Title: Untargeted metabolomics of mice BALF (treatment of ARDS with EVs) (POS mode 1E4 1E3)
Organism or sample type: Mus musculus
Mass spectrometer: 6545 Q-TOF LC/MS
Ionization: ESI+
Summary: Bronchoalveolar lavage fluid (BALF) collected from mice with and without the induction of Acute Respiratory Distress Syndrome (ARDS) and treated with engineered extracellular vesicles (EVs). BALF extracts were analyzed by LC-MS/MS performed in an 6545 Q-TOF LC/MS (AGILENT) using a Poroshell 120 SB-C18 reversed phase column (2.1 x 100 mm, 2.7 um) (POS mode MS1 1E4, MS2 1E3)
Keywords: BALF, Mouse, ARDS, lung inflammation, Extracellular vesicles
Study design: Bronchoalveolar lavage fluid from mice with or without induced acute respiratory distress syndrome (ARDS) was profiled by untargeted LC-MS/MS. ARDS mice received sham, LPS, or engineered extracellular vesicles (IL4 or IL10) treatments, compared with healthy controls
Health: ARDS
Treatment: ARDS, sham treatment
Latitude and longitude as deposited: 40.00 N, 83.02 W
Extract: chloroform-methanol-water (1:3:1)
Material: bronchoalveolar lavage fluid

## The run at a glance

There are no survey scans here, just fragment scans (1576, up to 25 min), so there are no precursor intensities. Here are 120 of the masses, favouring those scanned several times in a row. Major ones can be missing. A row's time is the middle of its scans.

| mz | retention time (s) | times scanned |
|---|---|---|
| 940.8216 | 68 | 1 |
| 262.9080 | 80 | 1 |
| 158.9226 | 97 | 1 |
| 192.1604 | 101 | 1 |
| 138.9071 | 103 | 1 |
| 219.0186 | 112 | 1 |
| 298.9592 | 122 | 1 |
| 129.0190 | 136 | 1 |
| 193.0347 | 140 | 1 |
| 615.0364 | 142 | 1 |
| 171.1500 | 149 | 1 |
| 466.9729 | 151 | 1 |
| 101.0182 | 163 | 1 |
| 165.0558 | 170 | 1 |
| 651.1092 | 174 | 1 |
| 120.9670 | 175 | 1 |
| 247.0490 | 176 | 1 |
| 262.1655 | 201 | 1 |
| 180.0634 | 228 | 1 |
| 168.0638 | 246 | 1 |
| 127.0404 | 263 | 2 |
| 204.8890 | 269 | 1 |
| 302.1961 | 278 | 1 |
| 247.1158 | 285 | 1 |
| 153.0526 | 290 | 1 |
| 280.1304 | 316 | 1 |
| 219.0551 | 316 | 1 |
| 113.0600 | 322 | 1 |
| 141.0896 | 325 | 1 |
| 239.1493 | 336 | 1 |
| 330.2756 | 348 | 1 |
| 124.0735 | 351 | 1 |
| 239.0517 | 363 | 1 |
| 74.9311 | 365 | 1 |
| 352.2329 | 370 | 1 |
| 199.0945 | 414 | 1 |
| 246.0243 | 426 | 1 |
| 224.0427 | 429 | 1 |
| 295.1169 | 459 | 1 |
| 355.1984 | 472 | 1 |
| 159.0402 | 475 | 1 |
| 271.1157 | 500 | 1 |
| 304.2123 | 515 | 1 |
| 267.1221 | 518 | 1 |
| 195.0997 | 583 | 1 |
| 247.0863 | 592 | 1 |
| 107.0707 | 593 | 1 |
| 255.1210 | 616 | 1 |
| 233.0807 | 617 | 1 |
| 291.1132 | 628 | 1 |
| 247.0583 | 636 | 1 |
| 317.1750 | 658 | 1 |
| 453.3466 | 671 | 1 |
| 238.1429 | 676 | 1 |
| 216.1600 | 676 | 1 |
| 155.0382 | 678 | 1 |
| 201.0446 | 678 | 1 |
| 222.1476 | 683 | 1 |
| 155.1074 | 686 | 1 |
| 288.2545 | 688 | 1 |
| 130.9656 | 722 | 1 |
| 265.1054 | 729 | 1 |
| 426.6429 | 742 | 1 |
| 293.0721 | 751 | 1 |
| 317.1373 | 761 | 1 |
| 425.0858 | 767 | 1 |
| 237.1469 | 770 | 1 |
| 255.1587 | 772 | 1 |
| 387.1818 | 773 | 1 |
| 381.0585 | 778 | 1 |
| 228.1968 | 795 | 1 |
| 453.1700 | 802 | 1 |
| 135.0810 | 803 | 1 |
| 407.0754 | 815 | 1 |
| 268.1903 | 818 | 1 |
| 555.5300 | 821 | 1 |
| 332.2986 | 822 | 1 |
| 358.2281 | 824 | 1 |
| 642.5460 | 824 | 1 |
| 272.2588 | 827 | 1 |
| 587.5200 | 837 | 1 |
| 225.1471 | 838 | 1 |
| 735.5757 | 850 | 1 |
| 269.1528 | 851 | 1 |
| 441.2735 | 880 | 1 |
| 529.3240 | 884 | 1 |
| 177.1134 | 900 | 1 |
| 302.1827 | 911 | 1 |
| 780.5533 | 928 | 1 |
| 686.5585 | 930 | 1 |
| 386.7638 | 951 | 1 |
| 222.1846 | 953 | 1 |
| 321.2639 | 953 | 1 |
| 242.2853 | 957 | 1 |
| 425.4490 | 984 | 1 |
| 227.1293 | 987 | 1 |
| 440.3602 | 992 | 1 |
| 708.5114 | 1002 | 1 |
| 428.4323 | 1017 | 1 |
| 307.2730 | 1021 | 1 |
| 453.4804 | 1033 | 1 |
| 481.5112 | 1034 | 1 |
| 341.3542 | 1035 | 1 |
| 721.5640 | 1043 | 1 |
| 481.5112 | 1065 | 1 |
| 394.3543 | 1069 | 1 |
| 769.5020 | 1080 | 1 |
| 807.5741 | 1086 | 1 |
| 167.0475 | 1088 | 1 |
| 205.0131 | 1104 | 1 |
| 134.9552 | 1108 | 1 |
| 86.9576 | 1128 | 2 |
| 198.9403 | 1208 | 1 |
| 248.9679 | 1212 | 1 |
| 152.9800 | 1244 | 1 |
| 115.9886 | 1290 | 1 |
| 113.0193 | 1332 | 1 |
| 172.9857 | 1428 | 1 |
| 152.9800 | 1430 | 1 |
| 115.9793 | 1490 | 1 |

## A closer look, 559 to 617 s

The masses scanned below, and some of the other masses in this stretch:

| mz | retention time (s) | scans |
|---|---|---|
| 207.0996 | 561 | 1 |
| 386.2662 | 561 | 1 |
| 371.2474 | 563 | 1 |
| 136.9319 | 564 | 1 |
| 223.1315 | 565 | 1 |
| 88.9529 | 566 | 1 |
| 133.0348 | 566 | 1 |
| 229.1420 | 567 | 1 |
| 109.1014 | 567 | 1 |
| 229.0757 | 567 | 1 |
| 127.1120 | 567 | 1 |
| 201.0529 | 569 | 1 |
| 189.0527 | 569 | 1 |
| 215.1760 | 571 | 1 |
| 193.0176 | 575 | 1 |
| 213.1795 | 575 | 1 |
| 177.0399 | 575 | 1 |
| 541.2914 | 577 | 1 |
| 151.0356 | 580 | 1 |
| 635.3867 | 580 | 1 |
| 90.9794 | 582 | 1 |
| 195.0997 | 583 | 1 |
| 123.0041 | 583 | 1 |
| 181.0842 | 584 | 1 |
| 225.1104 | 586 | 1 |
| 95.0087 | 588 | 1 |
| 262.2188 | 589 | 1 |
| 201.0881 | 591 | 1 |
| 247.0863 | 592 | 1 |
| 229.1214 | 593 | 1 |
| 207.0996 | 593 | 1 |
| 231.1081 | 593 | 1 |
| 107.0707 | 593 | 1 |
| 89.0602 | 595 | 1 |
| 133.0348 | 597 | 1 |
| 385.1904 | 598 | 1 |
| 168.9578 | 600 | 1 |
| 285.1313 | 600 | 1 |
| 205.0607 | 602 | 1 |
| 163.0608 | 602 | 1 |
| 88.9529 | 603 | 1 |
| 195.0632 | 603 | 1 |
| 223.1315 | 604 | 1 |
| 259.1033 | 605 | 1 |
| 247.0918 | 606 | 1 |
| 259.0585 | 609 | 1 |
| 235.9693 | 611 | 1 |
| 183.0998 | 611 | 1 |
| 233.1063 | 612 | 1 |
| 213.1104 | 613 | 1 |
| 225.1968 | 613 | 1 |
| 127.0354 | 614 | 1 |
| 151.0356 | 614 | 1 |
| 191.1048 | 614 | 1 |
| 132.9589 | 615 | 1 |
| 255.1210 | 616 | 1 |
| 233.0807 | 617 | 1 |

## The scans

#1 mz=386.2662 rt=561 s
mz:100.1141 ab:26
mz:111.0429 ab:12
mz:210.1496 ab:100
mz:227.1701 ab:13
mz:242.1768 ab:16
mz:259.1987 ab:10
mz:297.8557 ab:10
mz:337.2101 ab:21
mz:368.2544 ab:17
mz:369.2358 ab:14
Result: Tentative composition C19H36N3O5+.
Assigned peaks: m/z 111.0429 C4H5N3O+•; m/z 210.1496 C12H20NO2+; m/z 242.1768 C16H22N2+•; m/z 368.2544 C19H34N3O4+ loss of H2O

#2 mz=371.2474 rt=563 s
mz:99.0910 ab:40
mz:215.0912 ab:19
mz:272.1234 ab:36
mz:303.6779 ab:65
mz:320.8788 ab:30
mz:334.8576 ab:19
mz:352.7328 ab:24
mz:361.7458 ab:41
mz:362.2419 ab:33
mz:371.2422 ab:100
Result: Unknown.

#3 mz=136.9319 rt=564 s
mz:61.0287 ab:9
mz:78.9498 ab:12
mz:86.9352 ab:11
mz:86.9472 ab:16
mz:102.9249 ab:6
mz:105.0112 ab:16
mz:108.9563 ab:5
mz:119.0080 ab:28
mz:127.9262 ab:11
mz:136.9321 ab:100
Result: Likely inorganic or metal-containing ion.

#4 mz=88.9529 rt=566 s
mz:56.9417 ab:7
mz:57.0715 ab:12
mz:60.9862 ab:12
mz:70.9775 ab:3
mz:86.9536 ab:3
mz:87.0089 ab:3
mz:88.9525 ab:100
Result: Likely inorganic or metal-containing ion.

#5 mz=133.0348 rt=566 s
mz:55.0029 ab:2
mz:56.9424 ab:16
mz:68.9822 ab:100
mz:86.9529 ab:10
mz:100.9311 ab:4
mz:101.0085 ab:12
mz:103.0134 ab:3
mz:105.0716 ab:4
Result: Probably not a sample metabolite as such: magnesium adduct ion, MgC3H9O4+.

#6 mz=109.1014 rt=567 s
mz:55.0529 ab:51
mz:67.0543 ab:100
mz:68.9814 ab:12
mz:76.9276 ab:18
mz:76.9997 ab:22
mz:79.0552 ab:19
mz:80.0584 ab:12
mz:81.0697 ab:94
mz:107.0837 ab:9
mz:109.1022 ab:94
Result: Composition C8H13+; not identified further. This scan alone may not settle the call.
Assigned peaks: m/z 67.0543 C5H7+ loss of C3H6; m/z 79.0552 C6H7+ loss of C2H6; m/z 81.0697 C6H9+ loss of C2H4; m/z 109.1022 C8H13+ (precursor)

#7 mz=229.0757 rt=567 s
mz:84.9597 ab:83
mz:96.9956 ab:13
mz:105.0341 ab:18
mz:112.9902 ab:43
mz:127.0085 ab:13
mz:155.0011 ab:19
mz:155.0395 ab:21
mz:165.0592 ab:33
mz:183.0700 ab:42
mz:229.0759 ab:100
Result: Probably not a sample metabolite as such: calcium adduct ion, CaC9H17O4+.

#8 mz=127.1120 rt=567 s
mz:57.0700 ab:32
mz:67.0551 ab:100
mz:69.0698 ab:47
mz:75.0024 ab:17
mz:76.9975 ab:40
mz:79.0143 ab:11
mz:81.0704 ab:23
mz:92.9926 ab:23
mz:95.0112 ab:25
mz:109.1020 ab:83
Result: C8H15O+; most likely C8H14O as [M+H]+. No structure assigned. Likely class: Organooxygen compounds.
Candidates for C8H14O [M+H]+, with the chance of each: sulcatone, CC(=O)CCC=C(C)C 0.19; 5-Octen-2-one, CCC=CCCC(C)=O 0.07; 3,3-dimethylcyclohexan-1-one, CC1(C)CCCC(=O)C1 0.04; 5-Methyl-5-hepten-2-one, CC=C(C)CCC(C)=O 0.03; none of these 0.67
Assigned peaks: m/z 57.0700 C4H9+ loss of C4H6O; m/z 67.0551 C5H7+ loss of C3H8O; m/z 69.0698 C5H9+ loss of C3H6O; m/z 81.0704 C6H9+ loss of C2H6O; m/z 109.1020 C8H13+ loss of H2O

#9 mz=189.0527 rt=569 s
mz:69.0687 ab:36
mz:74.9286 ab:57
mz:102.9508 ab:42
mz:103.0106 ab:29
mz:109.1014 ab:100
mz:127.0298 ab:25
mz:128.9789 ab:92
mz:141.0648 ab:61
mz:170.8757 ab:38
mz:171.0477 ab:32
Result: No annotation.

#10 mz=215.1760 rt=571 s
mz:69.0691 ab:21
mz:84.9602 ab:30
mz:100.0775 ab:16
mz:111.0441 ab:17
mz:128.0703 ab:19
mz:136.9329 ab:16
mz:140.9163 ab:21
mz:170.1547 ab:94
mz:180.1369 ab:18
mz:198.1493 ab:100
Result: Tentative composition C11H23N2O2+. This spectrum alone may not be enough to confirm it.
Candidates for C11H22N2O2 [M+H]+, with the chance of each: N'-pentylhexanediamide, CCCCCNC(=O)CCCCC(N)=O 0.24; CCC(C)CNC(=O)CCCCC(N)=O (in silico) 0.04; none of these 0.72
Assigned peaks: m/z 69.0691 C5H9+; m/z 111.0441 C6H7O2+; m/z 128.0703 C6H10NO2+ loss of C5H13N; m/z 170.1547 C10H20NO+ loss of CH3NO; m/z 198.1493 C11H20NO2+ loss of NH3

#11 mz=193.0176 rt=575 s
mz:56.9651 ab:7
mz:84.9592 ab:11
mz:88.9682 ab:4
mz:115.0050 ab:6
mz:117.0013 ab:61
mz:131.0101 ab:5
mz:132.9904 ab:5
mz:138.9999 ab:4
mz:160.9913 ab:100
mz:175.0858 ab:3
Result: Precursor loses CH4O to 160.9913. Formula candidates: C6H9O5S+ 0.34.

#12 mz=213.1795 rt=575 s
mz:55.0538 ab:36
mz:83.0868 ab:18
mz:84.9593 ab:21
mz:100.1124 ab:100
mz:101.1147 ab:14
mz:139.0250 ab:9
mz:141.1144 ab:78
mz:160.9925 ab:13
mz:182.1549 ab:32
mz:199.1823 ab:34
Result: No confident match or formula.

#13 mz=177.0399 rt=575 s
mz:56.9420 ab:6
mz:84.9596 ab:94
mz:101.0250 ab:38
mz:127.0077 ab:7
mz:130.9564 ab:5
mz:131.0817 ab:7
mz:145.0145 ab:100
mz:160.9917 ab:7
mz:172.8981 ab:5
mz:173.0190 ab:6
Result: Tentative composition C6H9O6+. This spectrum alone may not be enough to confirm it. Some main peaks are unassigned, so the spectrum may be mixed.

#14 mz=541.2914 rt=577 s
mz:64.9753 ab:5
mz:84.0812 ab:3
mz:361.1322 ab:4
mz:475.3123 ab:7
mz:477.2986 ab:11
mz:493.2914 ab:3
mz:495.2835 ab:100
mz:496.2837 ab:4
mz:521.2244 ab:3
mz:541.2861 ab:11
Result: Precursor loses CH2O2 to 495.2835. Formula candidates: C30H41N2O7+ 0.41.

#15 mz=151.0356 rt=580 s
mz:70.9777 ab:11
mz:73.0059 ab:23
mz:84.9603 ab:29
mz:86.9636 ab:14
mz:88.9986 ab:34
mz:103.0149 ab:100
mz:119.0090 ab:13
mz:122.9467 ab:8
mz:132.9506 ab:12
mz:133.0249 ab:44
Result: Precursor loses H2O to 133.0249, CH4O to 119.0090.

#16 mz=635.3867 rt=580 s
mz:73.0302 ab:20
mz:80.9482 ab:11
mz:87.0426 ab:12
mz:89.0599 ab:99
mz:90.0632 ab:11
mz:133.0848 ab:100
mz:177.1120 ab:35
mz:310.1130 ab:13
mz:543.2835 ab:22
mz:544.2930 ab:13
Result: Composition C28H59O15+; not identified further. This scan alone may not settle the call.

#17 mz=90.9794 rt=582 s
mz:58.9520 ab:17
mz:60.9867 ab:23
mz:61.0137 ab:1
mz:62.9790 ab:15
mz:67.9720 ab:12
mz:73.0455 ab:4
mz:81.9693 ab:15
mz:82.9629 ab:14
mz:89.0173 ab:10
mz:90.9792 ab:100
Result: Likely inorganic or metal-containing ion.

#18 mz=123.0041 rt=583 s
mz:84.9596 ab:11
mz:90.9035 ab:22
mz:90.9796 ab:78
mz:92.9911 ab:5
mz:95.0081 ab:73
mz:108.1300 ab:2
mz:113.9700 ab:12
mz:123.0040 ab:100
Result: Likely inorganic or metal-containing ion.

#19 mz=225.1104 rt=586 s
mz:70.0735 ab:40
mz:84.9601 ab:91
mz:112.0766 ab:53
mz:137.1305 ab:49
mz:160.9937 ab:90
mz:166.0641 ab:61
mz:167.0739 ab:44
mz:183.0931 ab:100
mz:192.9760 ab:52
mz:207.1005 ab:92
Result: Unknown.

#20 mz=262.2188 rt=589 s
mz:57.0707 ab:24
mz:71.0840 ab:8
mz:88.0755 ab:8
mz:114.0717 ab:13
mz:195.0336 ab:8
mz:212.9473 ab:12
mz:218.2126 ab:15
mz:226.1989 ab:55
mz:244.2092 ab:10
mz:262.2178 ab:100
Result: No annotation.

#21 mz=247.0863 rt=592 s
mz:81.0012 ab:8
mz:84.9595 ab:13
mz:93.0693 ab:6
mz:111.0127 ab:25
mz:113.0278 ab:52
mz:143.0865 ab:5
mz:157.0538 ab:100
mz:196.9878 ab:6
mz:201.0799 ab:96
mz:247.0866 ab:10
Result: Probably not a sample metabolite as such: calcium adduct ion, CaC9H19O5+.

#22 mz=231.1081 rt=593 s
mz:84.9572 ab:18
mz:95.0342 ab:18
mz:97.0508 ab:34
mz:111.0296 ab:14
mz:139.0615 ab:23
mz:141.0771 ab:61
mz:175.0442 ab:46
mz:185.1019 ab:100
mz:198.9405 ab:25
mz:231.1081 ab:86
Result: Precursor loses CH2O2 to 185.1019, C4H8 to 175.0442.

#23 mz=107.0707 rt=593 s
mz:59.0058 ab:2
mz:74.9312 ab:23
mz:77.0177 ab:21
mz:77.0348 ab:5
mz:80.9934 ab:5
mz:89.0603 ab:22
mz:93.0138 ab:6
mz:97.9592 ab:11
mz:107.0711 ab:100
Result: Composition C4H11O3+; not identified further.

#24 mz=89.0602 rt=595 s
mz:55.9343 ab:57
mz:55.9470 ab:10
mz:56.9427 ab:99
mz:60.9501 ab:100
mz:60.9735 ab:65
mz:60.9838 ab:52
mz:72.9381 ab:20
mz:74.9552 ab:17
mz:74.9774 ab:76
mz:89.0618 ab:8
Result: Tentative composition C4H9O2+. Some main peaks are unassigned, so the spectrum may be mixed.

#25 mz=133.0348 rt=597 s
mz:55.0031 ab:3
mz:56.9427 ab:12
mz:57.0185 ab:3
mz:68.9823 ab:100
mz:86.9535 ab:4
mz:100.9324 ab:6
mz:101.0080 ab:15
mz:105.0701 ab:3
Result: Probably not a sample metabolite as such: magnesium adduct ion, MgC3H9O4+.

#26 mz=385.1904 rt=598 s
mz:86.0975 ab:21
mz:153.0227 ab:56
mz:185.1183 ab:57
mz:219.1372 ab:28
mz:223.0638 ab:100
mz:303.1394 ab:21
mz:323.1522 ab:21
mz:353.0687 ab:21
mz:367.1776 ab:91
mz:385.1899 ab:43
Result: Precursor loses H2O to 367.1776.

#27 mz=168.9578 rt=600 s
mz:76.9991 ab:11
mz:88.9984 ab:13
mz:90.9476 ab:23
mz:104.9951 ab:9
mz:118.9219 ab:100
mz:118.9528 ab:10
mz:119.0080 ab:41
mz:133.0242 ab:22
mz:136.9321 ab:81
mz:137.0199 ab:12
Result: Likely inorganic or metal-containing ion.

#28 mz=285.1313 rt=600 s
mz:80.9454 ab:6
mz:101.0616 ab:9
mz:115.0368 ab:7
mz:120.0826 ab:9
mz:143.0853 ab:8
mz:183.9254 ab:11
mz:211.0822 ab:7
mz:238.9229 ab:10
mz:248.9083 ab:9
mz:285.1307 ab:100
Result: Not annotated.

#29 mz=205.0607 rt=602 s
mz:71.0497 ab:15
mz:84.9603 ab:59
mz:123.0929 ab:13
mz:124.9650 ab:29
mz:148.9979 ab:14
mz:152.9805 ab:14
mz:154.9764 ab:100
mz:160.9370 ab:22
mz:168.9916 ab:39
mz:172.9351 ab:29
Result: Composition C6H15NaO4P+; not identified further. This ion alone may not settle the call. Some main peaks are unassigned, so the spectrum may be mixed.

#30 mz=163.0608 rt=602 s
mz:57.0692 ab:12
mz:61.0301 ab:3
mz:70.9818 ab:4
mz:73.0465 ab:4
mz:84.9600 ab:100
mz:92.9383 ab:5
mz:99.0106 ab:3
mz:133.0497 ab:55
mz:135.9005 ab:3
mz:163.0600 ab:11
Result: Tentative composition C6H11O5+. Some main peaks are unassigned, so the spectrum may be mixed.

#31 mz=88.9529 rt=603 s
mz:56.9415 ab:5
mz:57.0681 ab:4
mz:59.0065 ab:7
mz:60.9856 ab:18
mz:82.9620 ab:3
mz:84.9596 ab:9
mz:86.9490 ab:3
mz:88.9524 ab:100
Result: Likely inorganic or metal-containing ion.

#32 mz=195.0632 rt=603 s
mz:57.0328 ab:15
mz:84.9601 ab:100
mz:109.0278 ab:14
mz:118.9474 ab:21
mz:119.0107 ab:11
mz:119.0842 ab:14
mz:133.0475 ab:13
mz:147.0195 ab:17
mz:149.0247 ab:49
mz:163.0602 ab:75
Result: No annotation.

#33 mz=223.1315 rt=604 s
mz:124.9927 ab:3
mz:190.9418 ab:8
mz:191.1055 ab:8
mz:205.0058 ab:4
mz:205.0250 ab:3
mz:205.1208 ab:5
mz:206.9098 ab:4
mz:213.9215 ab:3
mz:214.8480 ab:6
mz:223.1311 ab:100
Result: Precursor loses H2O to 205.1208, CH4O to 191.1055.

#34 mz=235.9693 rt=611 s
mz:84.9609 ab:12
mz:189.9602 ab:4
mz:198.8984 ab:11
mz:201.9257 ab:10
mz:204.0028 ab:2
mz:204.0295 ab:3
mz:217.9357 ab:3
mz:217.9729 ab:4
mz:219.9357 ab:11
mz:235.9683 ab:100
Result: Likely inorganic or metal-containing ion.

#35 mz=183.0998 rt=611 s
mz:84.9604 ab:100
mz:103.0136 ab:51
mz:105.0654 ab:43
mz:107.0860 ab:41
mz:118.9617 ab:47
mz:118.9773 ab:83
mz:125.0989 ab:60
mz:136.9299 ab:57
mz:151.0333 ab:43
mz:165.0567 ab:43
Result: Unassigned.

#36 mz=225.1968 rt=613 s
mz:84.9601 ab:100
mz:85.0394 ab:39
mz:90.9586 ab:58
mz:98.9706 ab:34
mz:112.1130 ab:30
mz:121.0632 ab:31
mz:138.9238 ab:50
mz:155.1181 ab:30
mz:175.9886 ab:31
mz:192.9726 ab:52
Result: Unassigned.

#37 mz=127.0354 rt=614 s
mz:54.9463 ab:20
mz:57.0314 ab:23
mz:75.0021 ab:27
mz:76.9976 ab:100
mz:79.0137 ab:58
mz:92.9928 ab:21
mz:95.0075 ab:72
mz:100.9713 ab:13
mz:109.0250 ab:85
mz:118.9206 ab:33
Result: Probably not a sample metabolite as such: magnesium adduct ion, MgC3H7N2O2+.

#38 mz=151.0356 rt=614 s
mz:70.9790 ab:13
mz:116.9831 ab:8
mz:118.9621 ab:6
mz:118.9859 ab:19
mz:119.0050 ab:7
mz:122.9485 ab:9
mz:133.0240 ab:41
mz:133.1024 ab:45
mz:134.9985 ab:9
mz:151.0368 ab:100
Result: Precursor loses H2O to 133.0240.

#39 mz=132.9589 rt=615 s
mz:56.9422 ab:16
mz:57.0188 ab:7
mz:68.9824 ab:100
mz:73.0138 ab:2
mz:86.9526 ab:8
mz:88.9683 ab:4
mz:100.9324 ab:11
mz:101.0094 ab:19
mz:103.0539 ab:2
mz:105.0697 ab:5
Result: Likely inorganic or metal-containing ion.

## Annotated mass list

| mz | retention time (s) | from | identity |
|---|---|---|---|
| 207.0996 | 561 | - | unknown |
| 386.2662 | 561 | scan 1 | tentatively C19H36N3O5+ |
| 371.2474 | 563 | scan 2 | unknown |
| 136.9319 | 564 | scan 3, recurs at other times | probably an inorganic or metal-containing ion (perhaps background, or a peak's tail) |
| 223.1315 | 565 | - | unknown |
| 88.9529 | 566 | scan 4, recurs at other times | probably an inorganic or metal-containing ion (perhaps background, or a peak's tail) |
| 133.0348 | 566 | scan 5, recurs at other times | probably a magnesium adduct ion (perhaps background, or a peak's tail) |
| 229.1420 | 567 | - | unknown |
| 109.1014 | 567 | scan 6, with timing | probably [M+H-H2O]+ of the molecule that gives 127.1120 (C8H14O) |
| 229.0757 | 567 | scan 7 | probably a calcium adduct ion |
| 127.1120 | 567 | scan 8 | probably C8H14O [M+H]+ |
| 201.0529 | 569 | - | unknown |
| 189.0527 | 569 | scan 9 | unknown |
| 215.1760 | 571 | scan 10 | tentatively C11H23N2O2+ |
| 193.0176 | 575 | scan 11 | unknown |
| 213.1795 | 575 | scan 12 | unknown |
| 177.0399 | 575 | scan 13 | tentatively C6H9O6+ (the spectrum may be mixed) |
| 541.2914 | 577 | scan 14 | unknown |
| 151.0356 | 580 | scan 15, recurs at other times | unknown (perhaps background, or a peak's tail) |
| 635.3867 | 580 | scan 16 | probably C28H59O15+ |
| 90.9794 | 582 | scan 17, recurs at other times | probably an inorganic or metal-containing ion (perhaps background, or a peak's tail) |
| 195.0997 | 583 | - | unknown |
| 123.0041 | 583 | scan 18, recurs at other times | probably an inorganic or metal-containing ion (perhaps background, or a peak's tail) |
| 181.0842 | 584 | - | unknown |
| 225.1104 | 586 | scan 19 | unknown |
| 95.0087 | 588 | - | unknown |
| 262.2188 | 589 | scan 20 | unknown |
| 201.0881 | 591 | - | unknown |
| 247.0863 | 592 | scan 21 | probably a calcium adduct ion |
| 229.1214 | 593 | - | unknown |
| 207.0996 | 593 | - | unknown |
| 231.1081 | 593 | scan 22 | unknown |
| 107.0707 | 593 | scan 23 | probably C4H11O3+ |
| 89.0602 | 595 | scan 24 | tentatively C4H9O2+ (the spectrum may be mixed) |
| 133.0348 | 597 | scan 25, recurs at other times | probably a magnesium adduct ion (perhaps background, or a peak's tail) |
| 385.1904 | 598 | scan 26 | unknown |
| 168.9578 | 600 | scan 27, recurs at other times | probably an inorganic or metal-containing ion (perhaps background, or a peak's tail) |
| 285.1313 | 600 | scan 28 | unknown |
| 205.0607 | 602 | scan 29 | probably C6H15NaO4P+ (the spectrum may be mixed) |
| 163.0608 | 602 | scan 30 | tentatively C6H11O5+ (the spectrum may be mixed) |
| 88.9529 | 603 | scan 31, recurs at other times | probably an inorganic or metal-containing ion (perhaps background, or a peak's tail) |
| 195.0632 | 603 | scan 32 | unknown |
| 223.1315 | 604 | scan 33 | unknown |
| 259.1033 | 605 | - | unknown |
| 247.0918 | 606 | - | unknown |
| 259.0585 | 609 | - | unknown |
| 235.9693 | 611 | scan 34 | probably an inorganic or metal-containing ion |
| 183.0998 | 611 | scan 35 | unknown |
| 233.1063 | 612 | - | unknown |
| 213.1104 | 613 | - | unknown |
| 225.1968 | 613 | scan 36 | unknown |
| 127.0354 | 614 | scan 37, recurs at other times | probably a magnesium adduct ion (perhaps background, or a peak's tail) |
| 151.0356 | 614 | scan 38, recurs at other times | unknown (perhaps background, or a peak's tail) |
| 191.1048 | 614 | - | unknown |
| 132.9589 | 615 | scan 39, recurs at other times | probably an inorganic or metal-containing ion (perhaps background, or a peak's tail) |
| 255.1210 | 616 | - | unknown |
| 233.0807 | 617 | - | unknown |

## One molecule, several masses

- At 567 s, 2 masses probably come from one molecule, C8H14O: 127.1120 [M+H]+ and 109.1014 [M+H-H2O]+.